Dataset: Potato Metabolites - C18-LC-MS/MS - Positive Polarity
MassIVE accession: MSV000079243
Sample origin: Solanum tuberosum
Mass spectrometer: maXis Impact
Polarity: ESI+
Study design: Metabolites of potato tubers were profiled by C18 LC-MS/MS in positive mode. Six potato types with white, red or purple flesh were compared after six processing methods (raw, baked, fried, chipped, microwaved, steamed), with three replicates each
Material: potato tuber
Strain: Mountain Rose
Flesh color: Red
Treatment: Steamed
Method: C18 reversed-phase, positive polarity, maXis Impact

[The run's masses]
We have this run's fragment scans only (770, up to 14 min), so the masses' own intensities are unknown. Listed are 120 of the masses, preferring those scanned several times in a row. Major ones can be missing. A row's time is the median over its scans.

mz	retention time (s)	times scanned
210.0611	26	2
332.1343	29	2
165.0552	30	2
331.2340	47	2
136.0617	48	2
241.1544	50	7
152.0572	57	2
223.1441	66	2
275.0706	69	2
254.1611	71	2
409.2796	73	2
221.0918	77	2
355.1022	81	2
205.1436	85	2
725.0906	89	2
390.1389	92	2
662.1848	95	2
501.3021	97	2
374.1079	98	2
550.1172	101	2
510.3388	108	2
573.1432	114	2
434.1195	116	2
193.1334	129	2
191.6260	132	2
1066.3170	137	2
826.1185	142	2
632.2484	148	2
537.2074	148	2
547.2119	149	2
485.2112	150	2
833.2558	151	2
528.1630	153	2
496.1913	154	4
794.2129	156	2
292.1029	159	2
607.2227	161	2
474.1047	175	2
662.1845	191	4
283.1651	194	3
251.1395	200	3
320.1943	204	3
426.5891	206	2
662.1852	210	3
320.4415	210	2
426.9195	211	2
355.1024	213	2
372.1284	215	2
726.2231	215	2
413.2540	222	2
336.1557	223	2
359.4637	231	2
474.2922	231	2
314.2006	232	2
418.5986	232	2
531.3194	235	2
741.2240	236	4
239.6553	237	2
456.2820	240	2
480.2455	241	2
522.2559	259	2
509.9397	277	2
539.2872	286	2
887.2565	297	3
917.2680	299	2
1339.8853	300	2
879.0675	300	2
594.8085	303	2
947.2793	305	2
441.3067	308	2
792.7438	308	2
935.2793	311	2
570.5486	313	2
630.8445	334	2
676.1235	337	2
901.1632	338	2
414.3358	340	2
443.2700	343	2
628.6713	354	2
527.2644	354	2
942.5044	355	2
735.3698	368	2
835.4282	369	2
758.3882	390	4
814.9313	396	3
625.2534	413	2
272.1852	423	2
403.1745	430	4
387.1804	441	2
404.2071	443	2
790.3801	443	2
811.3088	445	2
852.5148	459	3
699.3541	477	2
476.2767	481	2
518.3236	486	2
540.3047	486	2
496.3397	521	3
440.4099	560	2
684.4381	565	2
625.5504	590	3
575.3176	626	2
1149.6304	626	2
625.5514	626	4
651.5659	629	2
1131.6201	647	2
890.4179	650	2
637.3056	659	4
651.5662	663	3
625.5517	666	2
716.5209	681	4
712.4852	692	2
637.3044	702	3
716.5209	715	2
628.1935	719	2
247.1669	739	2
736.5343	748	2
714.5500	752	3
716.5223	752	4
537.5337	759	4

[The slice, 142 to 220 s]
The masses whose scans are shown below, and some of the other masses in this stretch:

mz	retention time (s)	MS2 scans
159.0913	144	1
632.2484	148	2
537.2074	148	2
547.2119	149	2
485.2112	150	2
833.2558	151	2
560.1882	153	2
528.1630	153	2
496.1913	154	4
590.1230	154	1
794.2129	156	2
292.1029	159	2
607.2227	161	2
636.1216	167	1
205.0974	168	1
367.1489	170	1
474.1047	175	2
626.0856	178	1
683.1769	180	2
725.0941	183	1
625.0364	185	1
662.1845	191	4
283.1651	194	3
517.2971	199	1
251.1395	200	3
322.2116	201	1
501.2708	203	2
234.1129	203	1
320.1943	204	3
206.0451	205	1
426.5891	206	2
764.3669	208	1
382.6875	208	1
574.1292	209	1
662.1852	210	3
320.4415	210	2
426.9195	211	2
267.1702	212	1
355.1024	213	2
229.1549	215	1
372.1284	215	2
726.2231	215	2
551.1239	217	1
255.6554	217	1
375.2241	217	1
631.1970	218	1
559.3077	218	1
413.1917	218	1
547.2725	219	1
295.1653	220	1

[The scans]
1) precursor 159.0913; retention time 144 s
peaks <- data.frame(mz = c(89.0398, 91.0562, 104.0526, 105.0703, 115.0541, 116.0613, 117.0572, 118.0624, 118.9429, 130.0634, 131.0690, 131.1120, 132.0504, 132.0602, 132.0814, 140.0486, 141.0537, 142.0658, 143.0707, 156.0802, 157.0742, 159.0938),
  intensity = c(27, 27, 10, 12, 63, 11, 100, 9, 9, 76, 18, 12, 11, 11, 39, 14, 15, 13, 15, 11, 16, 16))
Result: Tentative composition C10H11N2+. May be an in-source fragment.

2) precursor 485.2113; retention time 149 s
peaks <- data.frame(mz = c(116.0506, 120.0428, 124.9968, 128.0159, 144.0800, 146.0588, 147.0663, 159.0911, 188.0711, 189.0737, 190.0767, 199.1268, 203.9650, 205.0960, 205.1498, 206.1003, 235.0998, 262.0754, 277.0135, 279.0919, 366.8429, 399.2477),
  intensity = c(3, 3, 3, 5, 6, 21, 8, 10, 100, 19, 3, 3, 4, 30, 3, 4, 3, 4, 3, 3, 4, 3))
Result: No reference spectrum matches. No formula scored well. Small ions: 159.0911 C10H11N2+, 144.0800 C10H10N+.

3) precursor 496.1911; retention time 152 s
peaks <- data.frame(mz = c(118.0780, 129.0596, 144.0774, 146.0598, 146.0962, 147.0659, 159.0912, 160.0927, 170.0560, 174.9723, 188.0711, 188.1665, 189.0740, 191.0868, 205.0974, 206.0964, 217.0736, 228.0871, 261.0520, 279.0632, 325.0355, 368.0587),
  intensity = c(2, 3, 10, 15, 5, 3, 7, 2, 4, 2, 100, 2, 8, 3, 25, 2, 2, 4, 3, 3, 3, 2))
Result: C22H30N3O10+; most likely C22H29N3O10 as [M+H]+. No structure assigned.
Fragment ions:
- 228.0871: C10H14NO5+
- 205.0974: C11H13N2O2+
- 188.0711: C11H10NO2+
- 159.0912: C10H11N2+
- 146.0962: C10H12N+
- 146.0598: C9H8NO+
- 144.0774: C5H10N3O2+

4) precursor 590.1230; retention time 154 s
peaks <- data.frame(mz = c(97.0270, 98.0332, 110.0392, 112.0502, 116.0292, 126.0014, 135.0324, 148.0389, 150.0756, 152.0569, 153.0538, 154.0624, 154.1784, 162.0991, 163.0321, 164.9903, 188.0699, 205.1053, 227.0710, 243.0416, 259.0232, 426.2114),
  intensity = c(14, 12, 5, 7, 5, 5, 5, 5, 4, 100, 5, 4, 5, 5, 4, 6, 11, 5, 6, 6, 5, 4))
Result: C19H25N7O13P+; most likely C19H24N7O13P as [M+H]+. No structure assigned. Likely class: Purine nucleotides.
Fragment ions:
- 227.0710: C14H11O3+
- 152.0569: C5H6N5O+
- 150.0756: C5H12NO4+
- 112.0502: C4H6N3O+
- 97.0270: C3H3N3O+•
Chance of each structure for C19H24N7O13P [M+H]+:
- Nc1nc2c(ncn2C2OC(CO)C(OP(=O)(O)OCC3OC(n4ccc(=O)[nH]c4=O)C(O)C3O)C2O)c(=O)[nH]1 (0.17)
- Nc1nc2c(ncn2C2OC(COP(=O)(O)OC3C(CO)OC(n4ccc(=O)[nH]c4=O)C3O)C(O)C2O)c(=O)[nH]1 (0.12)
- Nc1nc2c(ncn2C2OC(COP(=O)(O)OCC3OC(n4ccc(=O)[nH]c4=O)C(O)C3O)C(O)C2O)c(=O)[nH]1 (0.08)
- N=c1nc(O)c2ncn(C3OC(COP(=O)(O)OC4C(O)C(CO)OC4n4ccc(O)nc4=O)C(O)C3O)c2[nH]1 (0.08)
- Nc1nc2c(ncn2C2OC(COP(=O)(O)OC3CC(O)(n4ccc(=O)[nH]c4=O)OC3CO)C(O)C2O)c(=O)[nH]1 (0.05)
- none of these (0.50)

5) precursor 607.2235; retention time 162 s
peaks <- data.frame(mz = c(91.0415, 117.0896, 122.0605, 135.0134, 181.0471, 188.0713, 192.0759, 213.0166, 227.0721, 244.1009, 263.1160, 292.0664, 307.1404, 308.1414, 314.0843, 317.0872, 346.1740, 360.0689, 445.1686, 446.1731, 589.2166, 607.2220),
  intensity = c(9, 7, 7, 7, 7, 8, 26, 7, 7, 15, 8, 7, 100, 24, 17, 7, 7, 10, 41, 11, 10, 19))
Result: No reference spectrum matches. Ranked ion formulas (unconfirmed): C27H35N4O12+, score 0.15. Neutral losses: C6H10O5 to 445.1686. Small ions: 122.0605 C7H8NO+.

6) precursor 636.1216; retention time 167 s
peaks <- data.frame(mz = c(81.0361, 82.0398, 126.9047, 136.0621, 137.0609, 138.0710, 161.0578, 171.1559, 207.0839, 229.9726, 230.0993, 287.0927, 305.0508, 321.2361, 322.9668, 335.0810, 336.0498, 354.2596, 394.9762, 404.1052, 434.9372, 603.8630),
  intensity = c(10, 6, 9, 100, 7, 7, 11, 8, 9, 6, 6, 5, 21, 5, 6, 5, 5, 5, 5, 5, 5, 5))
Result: Tentative composition C20H28N7O13P2+. Likely class: Pyrimidine nucleotides.
Fragment ions:
- 136.0621: C5H6N5+
- 82.0398: C3H4N3+
Chance of each structure for C20H27N7O13P2 [M+H]+:
- Cc1cn(C2CC(O)C(COP(=O)(O)OC3CC(n4cnc5c(N)ncnc54)OC3COP(=O)(O)O)O2)c(=O)[nH]c1=O (0.39)
- Cc1cn(C2CC(OP(=O)(O)OCC3OC(n4cnc5c(N)ncnc54)CC3O)C(COP(=O)(O)O)O2)c(=O)[nH]c1=O (0.04)
- none of these (0.57)

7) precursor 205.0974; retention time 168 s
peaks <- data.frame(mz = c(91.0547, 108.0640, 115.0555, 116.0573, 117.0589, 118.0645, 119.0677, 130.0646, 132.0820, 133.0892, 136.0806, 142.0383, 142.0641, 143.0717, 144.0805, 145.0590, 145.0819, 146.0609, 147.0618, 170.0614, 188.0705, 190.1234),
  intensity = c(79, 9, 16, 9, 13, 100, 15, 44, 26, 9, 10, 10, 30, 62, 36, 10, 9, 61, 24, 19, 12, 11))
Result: C11H13N2O2+; most likely C11H12N2O2 as [M+H]+. No structure assigned. This scan alone may not settle the call.
Fragment ions:
- 188.0705: C11H10NO2+ (loss of NH3)
- 144.0805: C10H10N+ (loss of CH3NO2)
- 142.0641: C10H8N+ (loss of CH5NO2)
- 130.0646: C9H8N+ (loss of C2H5NO2)
- 118.0645: C8H8N+ (loss of C3H5NO2)
- 91.0547: C7H7+

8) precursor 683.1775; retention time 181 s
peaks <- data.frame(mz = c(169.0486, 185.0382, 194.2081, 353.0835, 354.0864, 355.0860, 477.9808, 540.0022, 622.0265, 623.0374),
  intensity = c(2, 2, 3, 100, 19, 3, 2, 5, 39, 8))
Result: The ion is C28H36NaO18+. This scan alone may not settle the call.
Fragment ions:
- 353.0835: C14H18NaO9+

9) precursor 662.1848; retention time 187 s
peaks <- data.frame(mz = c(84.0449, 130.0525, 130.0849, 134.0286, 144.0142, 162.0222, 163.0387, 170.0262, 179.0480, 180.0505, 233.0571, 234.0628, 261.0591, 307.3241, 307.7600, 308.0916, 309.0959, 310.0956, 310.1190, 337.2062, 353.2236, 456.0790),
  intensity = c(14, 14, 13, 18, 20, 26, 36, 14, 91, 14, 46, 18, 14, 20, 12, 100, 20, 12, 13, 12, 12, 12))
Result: C26H36N3O15S+; most likely C26H35N3O15S as [M+H]+. No structure assigned. Likely class: Carboxylic acids and derivatives. This scan alone may not settle the call.
Fragment ions:
- 337.2062: C19H31NO2S+•
- 310.1190: C17H16N3O3+
- 170.0262: C7H8NO2S+
- 163.0387: C9H7O3+
- 162.0222: C5H8NO3S+
- 130.0525: C8H6N2+•
- 84.0449: C4H6NO+

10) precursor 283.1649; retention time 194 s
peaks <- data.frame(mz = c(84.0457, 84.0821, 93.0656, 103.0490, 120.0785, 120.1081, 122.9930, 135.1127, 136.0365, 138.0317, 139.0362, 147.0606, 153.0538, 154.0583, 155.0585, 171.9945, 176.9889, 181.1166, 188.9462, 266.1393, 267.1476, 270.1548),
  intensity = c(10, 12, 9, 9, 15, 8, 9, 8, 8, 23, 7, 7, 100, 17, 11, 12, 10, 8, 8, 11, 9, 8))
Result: C14H23N2O4+; most likely C14H22N2O4 as [M+H]+. No structure assigned.
Fragment ions:
- 266.1393: C14H20NO4+ (loss of NH3)
- 153.0538: C8H9O3+
- 138.0317: C7H6O3+•
- 135.1127: C5H15N2O2+
- 93.0656: C2H9N2O2+

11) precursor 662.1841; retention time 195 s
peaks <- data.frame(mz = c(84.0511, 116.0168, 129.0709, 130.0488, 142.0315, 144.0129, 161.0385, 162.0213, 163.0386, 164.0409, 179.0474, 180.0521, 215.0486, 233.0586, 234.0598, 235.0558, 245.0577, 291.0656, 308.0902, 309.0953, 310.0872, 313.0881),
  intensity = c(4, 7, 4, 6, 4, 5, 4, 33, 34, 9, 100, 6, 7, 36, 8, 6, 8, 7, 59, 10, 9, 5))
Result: C26H36N3O15S+; most likely C26H35N3O15S as [M+H]+. No structure assigned.
Fragment ions:
- 245.0577: C9H13N2O4S+
- 235.0558: C7H11N2O7+
- 163.0386: C9H7O3+
- 162.0213: C5H8NO3S+
- 130.0488: C5H8NO3+
- 116.0168: C4H6NOS+

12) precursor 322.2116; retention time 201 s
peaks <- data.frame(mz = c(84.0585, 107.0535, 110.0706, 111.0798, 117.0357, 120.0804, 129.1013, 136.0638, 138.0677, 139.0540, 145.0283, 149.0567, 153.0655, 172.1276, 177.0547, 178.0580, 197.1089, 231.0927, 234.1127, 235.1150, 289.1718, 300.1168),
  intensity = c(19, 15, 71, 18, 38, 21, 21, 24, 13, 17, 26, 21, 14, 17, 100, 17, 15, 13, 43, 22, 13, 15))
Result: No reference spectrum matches. Ranked ion formulas (unconfirmed): C17H28N3O3+, score 0.23. Small ions: 110.0706 C5H8N3+.

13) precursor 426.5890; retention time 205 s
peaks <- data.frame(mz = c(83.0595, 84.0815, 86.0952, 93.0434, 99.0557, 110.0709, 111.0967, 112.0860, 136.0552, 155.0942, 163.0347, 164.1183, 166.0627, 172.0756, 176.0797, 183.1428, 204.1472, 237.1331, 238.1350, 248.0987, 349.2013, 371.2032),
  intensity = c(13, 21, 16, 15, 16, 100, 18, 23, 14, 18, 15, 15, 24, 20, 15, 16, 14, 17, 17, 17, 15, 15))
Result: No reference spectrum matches. No formula scored well. Small ions: 112.0860 C5H10N3+, 110.0709 C5H8N3+, 99.0557 C4H7N2O+, 84.0815 C5H10N+, 83.0595 C4H7N2+.

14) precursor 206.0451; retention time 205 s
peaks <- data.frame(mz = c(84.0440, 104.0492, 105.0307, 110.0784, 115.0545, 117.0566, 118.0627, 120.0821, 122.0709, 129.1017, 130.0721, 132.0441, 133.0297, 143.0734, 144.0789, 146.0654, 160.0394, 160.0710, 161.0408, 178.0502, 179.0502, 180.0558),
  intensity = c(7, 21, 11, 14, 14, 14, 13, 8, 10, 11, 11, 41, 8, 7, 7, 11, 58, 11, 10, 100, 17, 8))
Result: C10H8NO4+; most likely C10H7NO4 as [M+H]+. No structure assigned.
Fragment ions:
- 178.0502: C9H8NO3+ (loss of CO)
- 160.0394: C9H6NO2+ (loss of CH2O2)
- 132.0441: C8H6NO+ (loss of C2H2O3)
- 117.0566: C8H7N+•
- 115.0545: C9H7+ (loss of CHNO4)
- 104.0492: C7H6N+
Chance of each structure for C10H7NO4 [M+H]+:
- xanthurenic acid, O=C(O)c1cc(O)c2cccc(O)c2n1 (0.11)
- 6-hydroxykynurenic acid, O=C(O)c1cc(=O)c2cc(O)ccc2[nH]1 (0.03)
- none of these (0.86)

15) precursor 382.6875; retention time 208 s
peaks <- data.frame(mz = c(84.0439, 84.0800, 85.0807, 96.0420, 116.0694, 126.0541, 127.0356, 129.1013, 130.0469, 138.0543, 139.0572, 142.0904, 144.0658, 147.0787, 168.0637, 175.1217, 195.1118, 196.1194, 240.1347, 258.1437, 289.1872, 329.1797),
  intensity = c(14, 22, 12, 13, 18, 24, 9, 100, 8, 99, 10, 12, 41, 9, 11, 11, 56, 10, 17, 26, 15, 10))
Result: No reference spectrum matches. No formula scored well. Small ions: 144.0658 C6H10NO3+, 84.0800 C5H10N+, 84.0439 C4H6NO+.

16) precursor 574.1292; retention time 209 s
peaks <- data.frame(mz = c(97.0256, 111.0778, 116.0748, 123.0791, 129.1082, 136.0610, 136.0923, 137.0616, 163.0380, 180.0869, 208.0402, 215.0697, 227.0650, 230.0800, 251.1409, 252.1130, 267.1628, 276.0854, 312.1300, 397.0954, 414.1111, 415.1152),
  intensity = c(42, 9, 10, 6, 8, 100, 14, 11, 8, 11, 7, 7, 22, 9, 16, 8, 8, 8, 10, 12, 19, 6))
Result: C19H25N7O12P+; most likely C19H24N7O12P as [M+H]+. No structure assigned.
Chance of each structure for C19H24N7O12P [M+H]+:
- Nc1ncnc2c1ncn2C1OC(CO)C(OP(=O)(O)OCC2OC(n3ccc(=O)[nH]c3=O)C(O)C2O)C1O (0.15)
- Nc1ncnc2c1ncn2C1OC(COP(=O)(O)OCC2OC(n3ccc(=O)[nH]c3=O)C(O)C2O)C(O)C1O (0.13)
- Uridylyladenosine, Nc1ncnc2c1ncn2C1OC(COP(=O)(O)OC2C(CO)OC(n3ccc(=O)[nH]c3=O)C2O)C(O)C1O (0.10)
- Nc1ncnc2c1ncn2C1OC(COP(=O)(O)OC2C(O)C(CO)OC2n2ccc(O)nc2=O)C(O)C1O (0.06)
- Nc1ncnc2c1ncn2C1OC(COCC2OC(n3ccc(=O)[nH]c3=O)C(O)C2O)C(O)C1OP(=O)(O)O (0.05)
- none of these (0.51)

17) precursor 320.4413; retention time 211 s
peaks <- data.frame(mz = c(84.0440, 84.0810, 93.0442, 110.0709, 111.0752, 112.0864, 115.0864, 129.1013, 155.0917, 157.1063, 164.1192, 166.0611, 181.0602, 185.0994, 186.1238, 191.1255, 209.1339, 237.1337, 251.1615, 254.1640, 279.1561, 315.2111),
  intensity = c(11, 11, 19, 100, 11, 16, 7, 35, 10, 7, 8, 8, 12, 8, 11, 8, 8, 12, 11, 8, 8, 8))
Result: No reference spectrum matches. No formula scored well. Small ions: 115.0864 C5H11N2O+, 112.0864 C5H10N3+, 110.0709 C5H8N3+, 93.0442 C5H5N2+, 84.0810 C5H10N+, 84.0440 C4H6NO+.

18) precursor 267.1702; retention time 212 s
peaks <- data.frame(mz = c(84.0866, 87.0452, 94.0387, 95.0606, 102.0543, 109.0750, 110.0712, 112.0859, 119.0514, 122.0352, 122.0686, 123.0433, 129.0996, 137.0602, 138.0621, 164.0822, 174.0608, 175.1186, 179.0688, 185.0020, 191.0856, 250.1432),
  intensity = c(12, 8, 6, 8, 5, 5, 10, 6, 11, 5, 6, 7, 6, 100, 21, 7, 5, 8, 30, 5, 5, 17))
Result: C14H23N2O3+; most likely C14H22N2O3 as [M+H]+. No structure assigned. Likely class: Phenols.
Fragment ions:
- 250.1432: C14H20NO3+ (loss of NH3)
- 137.0602: C8H9O2+
- 123.0433: C7H7O2+
- 109.0750: C6H9N2+
- 102.0543: C4H8NO2+
- 95.0606: C5H7N2+
Chance of each structure for C14H22N2O3 [M+H]+:
- COc1cc(CCC(=O)NCCCCN)ccc1O (0.12)
- none of these (0.88)

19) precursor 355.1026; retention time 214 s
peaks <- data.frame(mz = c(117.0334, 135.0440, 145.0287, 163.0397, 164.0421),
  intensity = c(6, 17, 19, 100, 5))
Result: C16H18O9, seen as [M+H]+. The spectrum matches Chlorogenic Acid, C(=CC(=O)OC1CC(O)(C(=O)O)CC(O)C1O)c1ccc(O)c(O)c1 (MSI level 2). Could also be Cryptochlorogenic acid (O=C(C=Cc1ccc(O)c(O)c1)OC1C(O)CC(O)(C(=O)O)CC1O).
Fragment ions:
- 163.0397: C9H7O3+
- 145.0287: C9H5O2+
- 135.0440: C8H7O2+
- 117.0334: C8H5O+

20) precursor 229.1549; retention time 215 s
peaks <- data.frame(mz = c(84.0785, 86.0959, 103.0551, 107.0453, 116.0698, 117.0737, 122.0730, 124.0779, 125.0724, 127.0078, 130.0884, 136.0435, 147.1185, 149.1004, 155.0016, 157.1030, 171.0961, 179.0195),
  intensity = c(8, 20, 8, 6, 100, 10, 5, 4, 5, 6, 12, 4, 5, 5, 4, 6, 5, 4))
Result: C11H21N2O3+; most likely C11H20N2O3 as [M+H]+. No structure assigned. This scan alone may not settle the call.
Fragment ions:
- 116.0698: C5H10NO2+
- 107.0453: C2H7N2O3+
- 86.0959: C5H12N+

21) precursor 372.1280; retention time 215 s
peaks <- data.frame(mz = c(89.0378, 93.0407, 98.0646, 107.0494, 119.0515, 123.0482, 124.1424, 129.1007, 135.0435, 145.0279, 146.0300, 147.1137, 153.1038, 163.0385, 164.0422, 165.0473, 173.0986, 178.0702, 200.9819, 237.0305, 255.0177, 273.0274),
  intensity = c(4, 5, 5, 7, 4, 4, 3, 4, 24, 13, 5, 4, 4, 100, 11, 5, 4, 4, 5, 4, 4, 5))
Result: Appears at about the same time as scan 19, and together they fit one molecule, C16H18O9, as [M+H]+ there and [M+NH4]+ here. So this ion is probably C16H22NO9+.
Fragment ions:
- 163.0385: C9H7O3+
- 145.0279: C9H5O2+
- 135.0435: C8H7O2+
- 107.0494: C7H7O+

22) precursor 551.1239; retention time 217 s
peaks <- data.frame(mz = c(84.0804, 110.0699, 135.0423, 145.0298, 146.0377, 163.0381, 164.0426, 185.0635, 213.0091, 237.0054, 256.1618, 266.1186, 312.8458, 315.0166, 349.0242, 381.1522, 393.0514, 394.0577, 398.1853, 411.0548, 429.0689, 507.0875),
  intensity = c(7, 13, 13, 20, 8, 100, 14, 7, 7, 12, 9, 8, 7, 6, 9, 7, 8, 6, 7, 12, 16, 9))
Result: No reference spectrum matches. No formula scored well. Small ions: 84.0804 C5H10N+.

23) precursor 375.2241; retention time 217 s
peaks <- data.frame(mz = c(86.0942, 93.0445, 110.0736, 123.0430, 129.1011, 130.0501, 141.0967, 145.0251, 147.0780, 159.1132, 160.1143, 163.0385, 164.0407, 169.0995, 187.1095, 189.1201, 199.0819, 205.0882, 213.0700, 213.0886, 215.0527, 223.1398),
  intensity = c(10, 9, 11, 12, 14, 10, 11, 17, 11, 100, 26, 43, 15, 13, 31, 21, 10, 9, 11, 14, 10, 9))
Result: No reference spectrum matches. No formula scored well. Small ions: 130.0501 C5H8NO3+, 93.0445 C5H5N2+.

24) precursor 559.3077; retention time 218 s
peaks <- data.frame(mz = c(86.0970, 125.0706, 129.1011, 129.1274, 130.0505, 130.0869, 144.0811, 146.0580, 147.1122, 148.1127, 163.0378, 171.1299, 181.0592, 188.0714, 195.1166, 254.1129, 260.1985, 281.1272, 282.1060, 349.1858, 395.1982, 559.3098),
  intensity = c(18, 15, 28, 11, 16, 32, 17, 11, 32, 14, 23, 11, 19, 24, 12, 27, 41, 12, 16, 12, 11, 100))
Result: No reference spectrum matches. No formula scored well. Small ions: 147.1122 C6H15N2O2+, 144.0811 C10H10N+, 130.0869 C6H12NO2+, 130.0505 C5H8NO3+, 129.1274 C8H17O+, 86.0970 C5H12N+.

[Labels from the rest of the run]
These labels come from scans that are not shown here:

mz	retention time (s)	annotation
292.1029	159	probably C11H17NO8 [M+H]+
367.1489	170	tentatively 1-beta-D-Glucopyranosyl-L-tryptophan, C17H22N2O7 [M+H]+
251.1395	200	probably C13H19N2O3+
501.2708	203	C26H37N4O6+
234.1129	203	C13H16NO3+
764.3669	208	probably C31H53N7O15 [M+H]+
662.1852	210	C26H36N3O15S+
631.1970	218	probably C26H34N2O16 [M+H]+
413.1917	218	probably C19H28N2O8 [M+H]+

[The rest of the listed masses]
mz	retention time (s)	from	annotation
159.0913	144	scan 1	tentatively C10H11N2+
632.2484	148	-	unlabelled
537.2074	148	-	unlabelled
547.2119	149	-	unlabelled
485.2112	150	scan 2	unlabelled
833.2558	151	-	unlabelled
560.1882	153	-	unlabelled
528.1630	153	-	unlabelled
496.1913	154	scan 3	probably C22H29N3O10 [M+H]+
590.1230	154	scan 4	probably C19H24N7O13P [M+H]+
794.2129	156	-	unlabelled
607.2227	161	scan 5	unlabelled
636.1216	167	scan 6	tentatively C20H28N7O13P2+
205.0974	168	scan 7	probably C11H12N2O2 [M+H]+
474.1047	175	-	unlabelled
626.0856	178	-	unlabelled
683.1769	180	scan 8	probably C28H36NaO18+
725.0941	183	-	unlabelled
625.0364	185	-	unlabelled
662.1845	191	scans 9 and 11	probably C26H35N3O15S [M+H]+
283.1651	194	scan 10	probably C14H22N2O4 [M+H]+
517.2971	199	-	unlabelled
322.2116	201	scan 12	unlabelled
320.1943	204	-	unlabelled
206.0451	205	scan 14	probably C10H7NO4 [M+H]+
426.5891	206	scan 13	unlabelled
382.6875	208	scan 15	unlabelled
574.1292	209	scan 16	probably C19H24N7O12P [M+H]+
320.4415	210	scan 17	unlabelled
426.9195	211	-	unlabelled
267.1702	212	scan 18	probably C14H22N2O3 [M+H]+
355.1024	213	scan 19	putatively Chlorogenic Acid or an isomer, C16H18O9 [M+H]+
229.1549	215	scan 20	probably C11H20N2O3 [M+H]+
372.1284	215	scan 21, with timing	probably [M+NH4]+ of the molecule that gives 355.1024 (putatively Chlorogenic Acid or an isomer)
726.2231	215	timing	probably [2M+NH4]+ of the molecule that gives 355.1024 (putatively Chlorogenic Acid or an isomer)
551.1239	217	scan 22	unlabelled
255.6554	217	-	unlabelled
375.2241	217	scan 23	unlabelled
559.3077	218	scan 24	unlabelled
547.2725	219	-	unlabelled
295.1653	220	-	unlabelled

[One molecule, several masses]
- At 213 s, 3 masses probably come from one molecule, putatively Chlorogenic Acid or an isomer (C16H18O9): 355.1024 [M+H]+, 372.1284 [M+NH4]+ and 726.2231 [2M+NH4]+.